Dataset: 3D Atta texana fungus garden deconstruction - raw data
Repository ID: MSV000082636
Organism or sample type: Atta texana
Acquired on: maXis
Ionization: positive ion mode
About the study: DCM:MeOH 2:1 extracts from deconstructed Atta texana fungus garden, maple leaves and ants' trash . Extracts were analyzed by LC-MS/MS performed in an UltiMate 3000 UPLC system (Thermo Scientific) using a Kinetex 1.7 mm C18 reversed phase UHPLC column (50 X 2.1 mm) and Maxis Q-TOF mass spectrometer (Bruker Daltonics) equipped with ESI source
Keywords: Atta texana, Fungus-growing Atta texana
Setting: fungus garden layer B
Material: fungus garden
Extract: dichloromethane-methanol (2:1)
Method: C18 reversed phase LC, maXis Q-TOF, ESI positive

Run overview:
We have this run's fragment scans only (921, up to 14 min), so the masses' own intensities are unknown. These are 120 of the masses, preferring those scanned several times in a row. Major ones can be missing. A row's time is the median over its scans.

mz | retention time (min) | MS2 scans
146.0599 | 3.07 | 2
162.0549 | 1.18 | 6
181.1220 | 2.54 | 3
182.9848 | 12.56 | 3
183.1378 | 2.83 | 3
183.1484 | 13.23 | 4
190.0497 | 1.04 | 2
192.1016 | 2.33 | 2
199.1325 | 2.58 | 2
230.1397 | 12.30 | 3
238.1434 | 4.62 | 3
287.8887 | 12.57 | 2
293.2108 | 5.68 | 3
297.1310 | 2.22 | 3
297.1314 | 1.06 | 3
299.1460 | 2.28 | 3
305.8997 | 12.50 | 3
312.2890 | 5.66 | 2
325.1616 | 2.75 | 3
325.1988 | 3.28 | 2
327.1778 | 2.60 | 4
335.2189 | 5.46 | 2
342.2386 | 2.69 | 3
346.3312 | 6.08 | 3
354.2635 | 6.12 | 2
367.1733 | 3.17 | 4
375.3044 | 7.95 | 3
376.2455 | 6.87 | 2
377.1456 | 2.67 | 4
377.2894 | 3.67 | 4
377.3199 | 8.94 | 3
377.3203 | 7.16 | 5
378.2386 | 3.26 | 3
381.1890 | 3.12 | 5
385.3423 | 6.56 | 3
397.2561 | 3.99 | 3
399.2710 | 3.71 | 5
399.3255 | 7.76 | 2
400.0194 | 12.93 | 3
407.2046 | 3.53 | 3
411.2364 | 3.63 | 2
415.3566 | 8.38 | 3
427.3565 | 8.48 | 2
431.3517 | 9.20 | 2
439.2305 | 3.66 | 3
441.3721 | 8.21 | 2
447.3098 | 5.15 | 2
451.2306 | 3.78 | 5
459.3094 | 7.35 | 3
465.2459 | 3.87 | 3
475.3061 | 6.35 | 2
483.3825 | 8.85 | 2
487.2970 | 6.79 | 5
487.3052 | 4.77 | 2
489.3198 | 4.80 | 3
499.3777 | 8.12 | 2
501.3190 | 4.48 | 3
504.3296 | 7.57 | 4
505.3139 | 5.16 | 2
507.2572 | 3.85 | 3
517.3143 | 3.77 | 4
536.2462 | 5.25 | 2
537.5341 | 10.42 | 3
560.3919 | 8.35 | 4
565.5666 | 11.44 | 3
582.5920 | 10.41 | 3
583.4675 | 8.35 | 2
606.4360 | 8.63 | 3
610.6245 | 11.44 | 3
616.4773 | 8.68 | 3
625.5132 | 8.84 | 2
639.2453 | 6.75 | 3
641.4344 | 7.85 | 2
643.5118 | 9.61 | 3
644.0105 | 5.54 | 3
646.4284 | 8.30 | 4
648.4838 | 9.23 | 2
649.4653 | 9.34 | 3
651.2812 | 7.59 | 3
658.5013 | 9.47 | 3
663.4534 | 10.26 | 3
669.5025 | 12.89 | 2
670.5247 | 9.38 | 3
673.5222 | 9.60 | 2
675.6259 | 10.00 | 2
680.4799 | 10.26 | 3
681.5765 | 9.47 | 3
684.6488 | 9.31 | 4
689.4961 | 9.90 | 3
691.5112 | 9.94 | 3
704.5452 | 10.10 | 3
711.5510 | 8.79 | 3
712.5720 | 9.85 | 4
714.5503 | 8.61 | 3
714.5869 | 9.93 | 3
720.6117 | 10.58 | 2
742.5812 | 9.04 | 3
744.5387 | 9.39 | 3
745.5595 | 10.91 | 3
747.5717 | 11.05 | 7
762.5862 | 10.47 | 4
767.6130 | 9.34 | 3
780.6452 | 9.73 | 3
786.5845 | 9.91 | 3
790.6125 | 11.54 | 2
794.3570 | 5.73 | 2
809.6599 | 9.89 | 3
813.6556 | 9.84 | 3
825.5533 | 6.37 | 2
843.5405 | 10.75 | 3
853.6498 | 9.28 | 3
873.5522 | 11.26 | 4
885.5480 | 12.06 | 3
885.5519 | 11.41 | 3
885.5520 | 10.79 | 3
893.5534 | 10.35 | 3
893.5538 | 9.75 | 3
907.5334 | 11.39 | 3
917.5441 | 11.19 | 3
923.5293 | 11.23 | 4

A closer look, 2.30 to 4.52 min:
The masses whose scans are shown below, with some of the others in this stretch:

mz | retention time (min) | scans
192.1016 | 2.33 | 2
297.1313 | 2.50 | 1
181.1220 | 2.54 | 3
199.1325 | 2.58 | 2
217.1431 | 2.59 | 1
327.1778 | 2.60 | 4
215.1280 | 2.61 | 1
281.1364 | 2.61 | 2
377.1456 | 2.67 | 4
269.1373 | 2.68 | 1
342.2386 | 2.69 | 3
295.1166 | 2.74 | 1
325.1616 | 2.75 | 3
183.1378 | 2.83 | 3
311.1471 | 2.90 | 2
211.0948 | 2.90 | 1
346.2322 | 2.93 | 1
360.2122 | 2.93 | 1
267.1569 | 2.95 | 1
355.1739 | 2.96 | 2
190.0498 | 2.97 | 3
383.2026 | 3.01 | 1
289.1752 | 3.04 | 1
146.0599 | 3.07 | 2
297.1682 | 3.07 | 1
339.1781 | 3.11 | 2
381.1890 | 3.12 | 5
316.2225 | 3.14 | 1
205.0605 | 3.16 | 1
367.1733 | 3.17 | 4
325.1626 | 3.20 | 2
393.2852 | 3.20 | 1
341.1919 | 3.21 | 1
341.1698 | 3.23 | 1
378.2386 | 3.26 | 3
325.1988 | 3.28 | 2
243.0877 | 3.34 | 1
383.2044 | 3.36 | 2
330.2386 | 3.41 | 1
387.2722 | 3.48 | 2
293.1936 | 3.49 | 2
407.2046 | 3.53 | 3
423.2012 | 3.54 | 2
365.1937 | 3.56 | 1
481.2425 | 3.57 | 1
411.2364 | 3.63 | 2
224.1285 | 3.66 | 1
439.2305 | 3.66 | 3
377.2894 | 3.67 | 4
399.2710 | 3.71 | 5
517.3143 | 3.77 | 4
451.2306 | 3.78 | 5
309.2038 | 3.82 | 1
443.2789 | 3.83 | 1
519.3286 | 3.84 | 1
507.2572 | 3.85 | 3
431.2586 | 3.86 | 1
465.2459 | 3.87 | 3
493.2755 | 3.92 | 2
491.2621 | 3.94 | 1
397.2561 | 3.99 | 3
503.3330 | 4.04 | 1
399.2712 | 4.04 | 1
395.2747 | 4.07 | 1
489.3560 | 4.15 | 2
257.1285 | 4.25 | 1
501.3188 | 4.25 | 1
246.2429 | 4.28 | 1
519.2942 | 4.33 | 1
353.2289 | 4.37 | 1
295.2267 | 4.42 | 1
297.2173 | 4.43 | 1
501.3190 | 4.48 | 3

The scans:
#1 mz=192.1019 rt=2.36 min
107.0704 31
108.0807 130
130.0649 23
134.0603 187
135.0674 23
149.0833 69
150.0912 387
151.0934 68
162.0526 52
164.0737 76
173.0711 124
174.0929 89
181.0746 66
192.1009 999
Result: Composition C11H14NO2+; not identified further.
Peak formulas, by exact mass: 108.0807 C7H10N+ (C4H4O2 lost); 130.0649 C9H8N+ (C2H6O2 lost); 134.0603 C8H8NO+ (C3H6O lost); 149.0833 C9H11NO+•; 150.0912 C9H12NO+ (C2H2O lost); 192.1009 precursor

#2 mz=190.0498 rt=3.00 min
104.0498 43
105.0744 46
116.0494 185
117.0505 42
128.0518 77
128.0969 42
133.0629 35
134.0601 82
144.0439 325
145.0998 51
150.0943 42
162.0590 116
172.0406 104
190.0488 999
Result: Ion C10H8NO3+, likely [M+H]+ of C10H7NO3; structure open.
Peak formulas, by exact mass: 104.0498 C7H6N+ (C3H2O3 lost); 116.0494 C8H6N+ (C2H2O3 lost); 134.0601 C8H8NO+ (C2O2 lost); 144.0439 C9H6NO+ (CH2O2 lost); 190.0488 precursor
Possible structures for C10H7NO3 [M+H]+ (probability): Kynurenic acid, O=C(O)c1cc(=O)c2ccccc2[nH]1 10%; none of these 90%

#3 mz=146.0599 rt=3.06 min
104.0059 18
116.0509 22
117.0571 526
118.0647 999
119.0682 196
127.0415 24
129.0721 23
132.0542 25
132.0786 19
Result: Composition C9H8NO+; not identified further.
Peak formulas, by exact mass: 117.0571 C8H7N+•; 118.0647 C8H8N+ (CO lost)

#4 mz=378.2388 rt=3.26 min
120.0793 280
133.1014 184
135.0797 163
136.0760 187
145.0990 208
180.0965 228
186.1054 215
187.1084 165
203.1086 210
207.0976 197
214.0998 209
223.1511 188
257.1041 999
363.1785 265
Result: Composition C20H32N3O4+; not identified further. A better scan would help confirm this.

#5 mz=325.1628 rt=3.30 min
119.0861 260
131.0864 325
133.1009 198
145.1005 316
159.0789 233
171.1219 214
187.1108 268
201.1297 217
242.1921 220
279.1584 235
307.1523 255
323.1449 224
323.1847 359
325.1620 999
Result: Ion formula probably C17H25O6+. A better scan would help confirm this.

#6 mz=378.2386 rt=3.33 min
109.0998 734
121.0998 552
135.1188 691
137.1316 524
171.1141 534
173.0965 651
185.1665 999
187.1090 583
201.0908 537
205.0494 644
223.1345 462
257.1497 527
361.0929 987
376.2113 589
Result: Ion formula probably C20H32N3O4+. A better scan would help confirm this.

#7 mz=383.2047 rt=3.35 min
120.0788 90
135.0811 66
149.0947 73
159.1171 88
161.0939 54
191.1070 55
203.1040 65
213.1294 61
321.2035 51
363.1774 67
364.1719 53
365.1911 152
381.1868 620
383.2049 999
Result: By mass alone: 159.1171 C12H15+, 135.0811 C9H11O+. Ranked ion formulas (unconfirmed): C18H32NaO7+, score 0.27.

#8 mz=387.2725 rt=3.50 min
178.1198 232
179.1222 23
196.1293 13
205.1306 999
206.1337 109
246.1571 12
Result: Composition C20H36N4NaO2+; not identified further.
Peak formulas, by exact mass: 178.1198 C9H17NNaO+; 205.1306 C10H18N2NaO+ (C10H18N2O lost)

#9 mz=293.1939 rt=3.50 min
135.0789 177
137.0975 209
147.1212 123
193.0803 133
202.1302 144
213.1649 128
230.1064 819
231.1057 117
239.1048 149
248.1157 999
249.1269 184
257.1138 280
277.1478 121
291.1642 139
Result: Precursor loses C3H9NO2 to 202.1302.

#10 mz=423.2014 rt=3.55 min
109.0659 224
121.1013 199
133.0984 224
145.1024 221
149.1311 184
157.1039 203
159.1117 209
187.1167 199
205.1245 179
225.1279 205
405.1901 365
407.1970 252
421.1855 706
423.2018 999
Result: Ion formula probably C22H31O8+.

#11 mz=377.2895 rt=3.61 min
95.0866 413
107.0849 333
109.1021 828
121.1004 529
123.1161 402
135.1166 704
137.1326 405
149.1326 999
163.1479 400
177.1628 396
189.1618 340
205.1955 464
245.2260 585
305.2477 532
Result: Ion formula probably C20H41O6+. Another ion of the same compound would help confirm this.
Peak formulas, by exact mass: 107.0849 C8H11+; 121.1004 C9H13+; 123.1161 C9H15+; 135.1166 C10H15+; 137.1326 C10H17+; 149.1326 C11H17+; 163.1479 C12H19+; 177.1628 C13H21+; 205.1955 C15H25+; 245.2260 C18H29+; 305.2477 C20H33O2+

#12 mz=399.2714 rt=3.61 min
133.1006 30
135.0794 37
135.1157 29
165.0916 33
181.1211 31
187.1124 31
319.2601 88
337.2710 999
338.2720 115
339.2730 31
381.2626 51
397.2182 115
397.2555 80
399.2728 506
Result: Ion formula probably C20H40NaO6+.
Peak formulas, by exact mass: 319.2601 C19H36NaO2+ (CH4O4 lost); 337.2710 C19H38NaO3+ (CH2O3 lost); 381.2626 C20H38NaO5+ (H2O lost); 399.2728 precursor

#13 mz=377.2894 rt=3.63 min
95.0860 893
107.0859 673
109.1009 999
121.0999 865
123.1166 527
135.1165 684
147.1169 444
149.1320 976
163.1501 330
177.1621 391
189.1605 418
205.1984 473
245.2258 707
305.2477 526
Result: Ion formula probably C20H41O6+. Another ion of the same compound would help confirm this.
Peak formulas, by exact mass: 95.0860 C7H11+; 107.0859 C8H11+; 109.1009 C8H13+; 123.1166 C9H15+; 135.1165 C10H15+; 147.1169 C11H15+; 149.1320 C11H17+; 245.2258 C18H29+; 305.2477 C20H33O2+

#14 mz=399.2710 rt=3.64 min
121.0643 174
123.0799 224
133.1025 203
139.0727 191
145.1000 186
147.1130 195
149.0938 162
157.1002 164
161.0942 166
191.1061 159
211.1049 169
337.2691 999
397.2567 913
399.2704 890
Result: Ion formula probably C20H40NaO6+. A better scan would help confirm this.

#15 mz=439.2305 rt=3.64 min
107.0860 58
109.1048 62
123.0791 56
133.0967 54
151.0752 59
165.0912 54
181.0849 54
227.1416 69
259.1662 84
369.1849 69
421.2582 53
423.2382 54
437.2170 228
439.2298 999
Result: Ion formula probably C21H36NaO8+. A better scan would help confirm this.

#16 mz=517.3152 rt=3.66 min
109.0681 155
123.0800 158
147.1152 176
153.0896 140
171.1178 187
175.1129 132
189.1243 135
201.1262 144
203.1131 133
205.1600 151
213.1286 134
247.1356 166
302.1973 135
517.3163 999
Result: Composition C30H45O7+; not identified further. A better scan would help confirm this.

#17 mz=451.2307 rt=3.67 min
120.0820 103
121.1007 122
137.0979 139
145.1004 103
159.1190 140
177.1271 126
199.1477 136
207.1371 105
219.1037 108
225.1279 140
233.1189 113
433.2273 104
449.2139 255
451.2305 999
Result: By mass alone: 145.1004 C11H13+, 121.1007 C9H13+.

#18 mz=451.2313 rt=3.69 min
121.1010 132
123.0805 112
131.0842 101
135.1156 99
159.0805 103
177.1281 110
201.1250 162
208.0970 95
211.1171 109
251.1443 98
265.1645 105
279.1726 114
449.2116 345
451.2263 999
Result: By mass alone: 123.0805 C8H11O+, 121.1010 C9H13+.

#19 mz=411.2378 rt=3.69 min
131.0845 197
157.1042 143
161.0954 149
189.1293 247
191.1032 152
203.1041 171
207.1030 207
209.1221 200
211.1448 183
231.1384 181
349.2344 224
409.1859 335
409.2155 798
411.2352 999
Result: Ion formula probably C22H35O7+. A better scan would help confirm this. Some main peaks are unassigned, so the spectrum may be mixed.

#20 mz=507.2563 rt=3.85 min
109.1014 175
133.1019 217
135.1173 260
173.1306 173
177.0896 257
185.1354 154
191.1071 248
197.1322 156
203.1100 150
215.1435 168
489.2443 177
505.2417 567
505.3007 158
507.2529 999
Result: Precursor loses H2O to 489.2443. By mass alone: 135.1173 C10H15+, 109.1014 C8H13+.

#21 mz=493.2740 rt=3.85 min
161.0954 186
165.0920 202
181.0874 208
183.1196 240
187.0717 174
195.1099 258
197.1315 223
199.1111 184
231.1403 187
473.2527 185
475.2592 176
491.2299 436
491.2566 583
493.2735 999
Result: Not annotated.

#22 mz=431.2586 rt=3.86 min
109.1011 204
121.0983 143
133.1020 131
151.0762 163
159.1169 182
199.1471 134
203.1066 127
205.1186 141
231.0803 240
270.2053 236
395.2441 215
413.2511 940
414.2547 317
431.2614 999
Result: By mass alone: 159.1169 C12H15+, 109.1011 C8H13+.

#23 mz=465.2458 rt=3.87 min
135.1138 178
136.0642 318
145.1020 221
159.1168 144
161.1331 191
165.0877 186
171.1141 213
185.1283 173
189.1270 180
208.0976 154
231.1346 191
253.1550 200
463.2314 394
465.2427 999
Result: Ion formula probably C23H38NaO8+.

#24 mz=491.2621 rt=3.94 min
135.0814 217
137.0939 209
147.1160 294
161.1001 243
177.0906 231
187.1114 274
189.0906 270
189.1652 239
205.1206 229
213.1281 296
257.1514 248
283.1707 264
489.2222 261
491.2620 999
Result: Ion formula probably C25H40NaO8+. A better scan would help confirm this.

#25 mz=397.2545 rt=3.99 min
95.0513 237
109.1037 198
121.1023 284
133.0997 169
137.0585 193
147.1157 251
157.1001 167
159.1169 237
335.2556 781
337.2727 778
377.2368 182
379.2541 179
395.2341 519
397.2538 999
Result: By mass alone: 159.1169 C12H15+.

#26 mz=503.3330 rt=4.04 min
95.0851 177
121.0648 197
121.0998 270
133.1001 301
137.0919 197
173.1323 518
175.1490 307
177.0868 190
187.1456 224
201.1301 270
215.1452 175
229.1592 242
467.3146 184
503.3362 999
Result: Ion formula probably C28H48NaO6+. Class: Steroids and steroid derivatives.
Peak formulas, by exact mass: 95.0851 C7H11+; 121.0648 C8H9O+; 133.1001 C10H13+; 173.1323 C13H17+; 229.1592 C16H21O+; 503.3362 precursor

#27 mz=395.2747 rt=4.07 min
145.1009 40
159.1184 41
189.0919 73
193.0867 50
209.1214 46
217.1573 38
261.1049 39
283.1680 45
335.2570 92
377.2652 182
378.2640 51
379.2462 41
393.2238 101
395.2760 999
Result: Ion formula probably C21H40NaO5+. Another ion of the same compound would help confirm this.

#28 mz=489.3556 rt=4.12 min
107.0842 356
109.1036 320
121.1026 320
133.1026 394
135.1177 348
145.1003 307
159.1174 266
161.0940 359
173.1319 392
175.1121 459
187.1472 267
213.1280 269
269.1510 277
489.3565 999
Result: Composition C30H49O5+; not identified further.

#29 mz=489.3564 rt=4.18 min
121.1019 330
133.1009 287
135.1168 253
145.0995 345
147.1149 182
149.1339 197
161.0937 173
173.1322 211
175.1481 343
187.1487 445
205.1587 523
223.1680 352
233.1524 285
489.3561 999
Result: Composition C30H49O5+; not identified further. Class: Prenol lipids.
Peak formulas, by exact mass: 121.1019 C9H13+; 133.1009 C10H13+; 135.1168 C10H15+; 173.1322 C13H17+; 175.1481 C13H19+; 187.1487 C14H19+; 205.1587 C14H21O+; 223.1680 C14H23O2+; 233.1524 C15H21O2+; 489.3561 precursor

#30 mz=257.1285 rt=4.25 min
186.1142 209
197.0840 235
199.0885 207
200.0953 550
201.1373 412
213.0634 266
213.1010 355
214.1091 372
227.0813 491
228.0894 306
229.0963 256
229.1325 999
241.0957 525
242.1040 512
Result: Ion formula probably C15H17N2O2+.
Peak formulas, by exact mass: 186.1142 C12H14N2+•; 197.0840 C13H11NO+•; 213.1010 C13H13N2O+ (C2H4O lost); 214.1091 C13H14N2O+•; 227.0813 C13H11N2O2+ (C2H6 lost); 228.0894 C13H12N2O2+•; 229.0963 C13H13N2O2+ (C2H4 lost); 229.1325 C14H17N2O+ (CO lost); 241.0957 C14H13N2O2+ (CH4 lost); 242.1040 C14H14N2O2+•

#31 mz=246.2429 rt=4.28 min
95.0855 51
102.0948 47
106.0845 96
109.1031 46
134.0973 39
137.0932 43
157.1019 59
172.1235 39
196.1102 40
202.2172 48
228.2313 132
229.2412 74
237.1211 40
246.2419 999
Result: Composition C14H32NO2+; not identified further.

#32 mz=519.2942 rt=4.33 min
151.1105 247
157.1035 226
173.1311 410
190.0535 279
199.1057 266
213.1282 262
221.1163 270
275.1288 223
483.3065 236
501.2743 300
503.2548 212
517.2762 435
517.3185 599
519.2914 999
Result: No annotation.

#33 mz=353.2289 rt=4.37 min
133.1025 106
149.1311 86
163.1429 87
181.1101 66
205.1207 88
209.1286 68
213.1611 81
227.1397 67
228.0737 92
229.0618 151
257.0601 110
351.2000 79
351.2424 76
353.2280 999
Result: Ion formula probably C18H34NaO5+. A better scan would help confirm this.

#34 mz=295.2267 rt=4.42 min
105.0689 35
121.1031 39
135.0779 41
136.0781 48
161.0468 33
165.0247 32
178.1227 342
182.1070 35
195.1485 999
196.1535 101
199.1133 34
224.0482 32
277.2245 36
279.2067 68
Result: Ion formula probably C18H31O3+. A better scan would help confirm this. Some main peaks are unassigned, so the spectrum may be mixed.

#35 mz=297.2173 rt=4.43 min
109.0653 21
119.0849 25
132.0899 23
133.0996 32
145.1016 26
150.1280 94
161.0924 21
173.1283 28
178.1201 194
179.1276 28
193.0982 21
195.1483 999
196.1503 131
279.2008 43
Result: Ion C16H29N2O3+, likely [M+H]+ of C16H28N2O3; structure open.
Peak formulas, by exact mass: 150.1280 C10H16N+ (C6H13NO3 lost); 195.1483 C11H19N2O+ (C5H10O2 lost)

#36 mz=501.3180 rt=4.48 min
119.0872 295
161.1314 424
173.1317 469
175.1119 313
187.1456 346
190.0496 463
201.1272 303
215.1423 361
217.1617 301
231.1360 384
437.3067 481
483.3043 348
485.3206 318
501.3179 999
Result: Composition C30H45O6+; not identified further. A better scan would help confirm this.

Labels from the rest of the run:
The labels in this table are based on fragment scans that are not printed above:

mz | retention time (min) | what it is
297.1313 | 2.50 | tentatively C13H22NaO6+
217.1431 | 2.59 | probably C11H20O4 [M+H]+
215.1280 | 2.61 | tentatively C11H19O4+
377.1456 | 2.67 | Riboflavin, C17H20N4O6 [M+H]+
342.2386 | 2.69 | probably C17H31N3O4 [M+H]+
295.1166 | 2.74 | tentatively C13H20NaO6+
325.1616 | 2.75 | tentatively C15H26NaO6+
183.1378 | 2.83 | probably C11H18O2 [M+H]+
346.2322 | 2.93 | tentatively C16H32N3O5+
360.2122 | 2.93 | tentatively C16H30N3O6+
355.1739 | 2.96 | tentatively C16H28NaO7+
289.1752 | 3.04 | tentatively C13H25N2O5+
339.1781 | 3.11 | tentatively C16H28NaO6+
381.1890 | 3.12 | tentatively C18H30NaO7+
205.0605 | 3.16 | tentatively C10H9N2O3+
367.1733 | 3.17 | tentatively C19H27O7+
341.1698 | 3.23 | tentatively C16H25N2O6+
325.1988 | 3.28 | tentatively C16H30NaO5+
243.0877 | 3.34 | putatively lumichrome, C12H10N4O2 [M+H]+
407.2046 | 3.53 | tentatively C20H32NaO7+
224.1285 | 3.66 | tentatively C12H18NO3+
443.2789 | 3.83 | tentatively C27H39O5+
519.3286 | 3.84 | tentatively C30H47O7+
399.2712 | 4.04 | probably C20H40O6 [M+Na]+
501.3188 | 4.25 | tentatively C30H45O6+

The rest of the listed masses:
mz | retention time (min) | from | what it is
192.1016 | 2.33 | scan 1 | C11H14NO2+
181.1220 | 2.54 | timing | probably [M+H-2H2O]+ of the molecule that gives 217.1431 (C11H20O4)
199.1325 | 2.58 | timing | probably [M+H-H2O]+ of the molecule that gives 217.1431 (C11H20O4)
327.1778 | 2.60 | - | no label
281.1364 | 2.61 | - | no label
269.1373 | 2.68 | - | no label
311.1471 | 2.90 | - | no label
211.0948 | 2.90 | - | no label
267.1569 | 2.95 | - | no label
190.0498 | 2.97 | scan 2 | probably C10H7NO3 [M+H]+
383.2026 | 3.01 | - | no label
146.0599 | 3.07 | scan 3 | C9H8NO+
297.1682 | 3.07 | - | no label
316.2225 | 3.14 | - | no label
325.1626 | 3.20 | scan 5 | tentatively C17H25O6+
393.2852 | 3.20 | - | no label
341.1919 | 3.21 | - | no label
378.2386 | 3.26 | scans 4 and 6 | probably C20H32N3O4+
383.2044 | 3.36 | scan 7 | no label
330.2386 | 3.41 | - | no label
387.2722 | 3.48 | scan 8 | C20H36N4NaO2+
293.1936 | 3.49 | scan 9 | no label
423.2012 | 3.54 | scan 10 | tentatively C22H31O8+
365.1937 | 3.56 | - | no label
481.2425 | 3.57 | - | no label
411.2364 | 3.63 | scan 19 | tentatively C22H35O7+ (the spectrum may be mixed)
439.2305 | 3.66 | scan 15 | tentatively C21H36NaO8+
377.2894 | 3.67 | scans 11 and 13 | tentatively C20H41O6+
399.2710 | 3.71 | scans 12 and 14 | tentatively C20H40NaO6+
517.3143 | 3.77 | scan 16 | probably C30H45O7+
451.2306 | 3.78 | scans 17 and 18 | no label
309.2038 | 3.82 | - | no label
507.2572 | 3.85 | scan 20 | no label
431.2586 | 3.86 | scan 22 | no label
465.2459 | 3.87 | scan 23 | tentatively C23H38NaO8+
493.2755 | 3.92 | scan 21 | no label
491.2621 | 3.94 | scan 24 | tentatively C25H40NaO8+
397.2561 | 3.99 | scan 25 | no label
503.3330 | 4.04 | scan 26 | tentatively C28H48NaO6+
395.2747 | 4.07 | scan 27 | tentatively C21H40NaO5+
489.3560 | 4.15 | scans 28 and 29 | probably C30H49O5+
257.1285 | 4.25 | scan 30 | tentatively C15H17N2O2+
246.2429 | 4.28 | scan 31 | probably C14H32NO2+
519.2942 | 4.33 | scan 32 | no label
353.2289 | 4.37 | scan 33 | tentatively C18H34NaO5+
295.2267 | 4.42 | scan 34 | tentatively C18H31O3+ (the spectrum may be mixed)
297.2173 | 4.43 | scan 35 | probably C16H28N2O3 [M+H]+
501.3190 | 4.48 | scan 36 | probably C30H45O6+

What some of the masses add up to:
- At 2.59 min, 3 masses probably come from one molecule, C11H20O4: 217.1431 [M+H]+, 199.1325 [M+H-H2O]+ and 181.1220 [M+H-2H2O]+.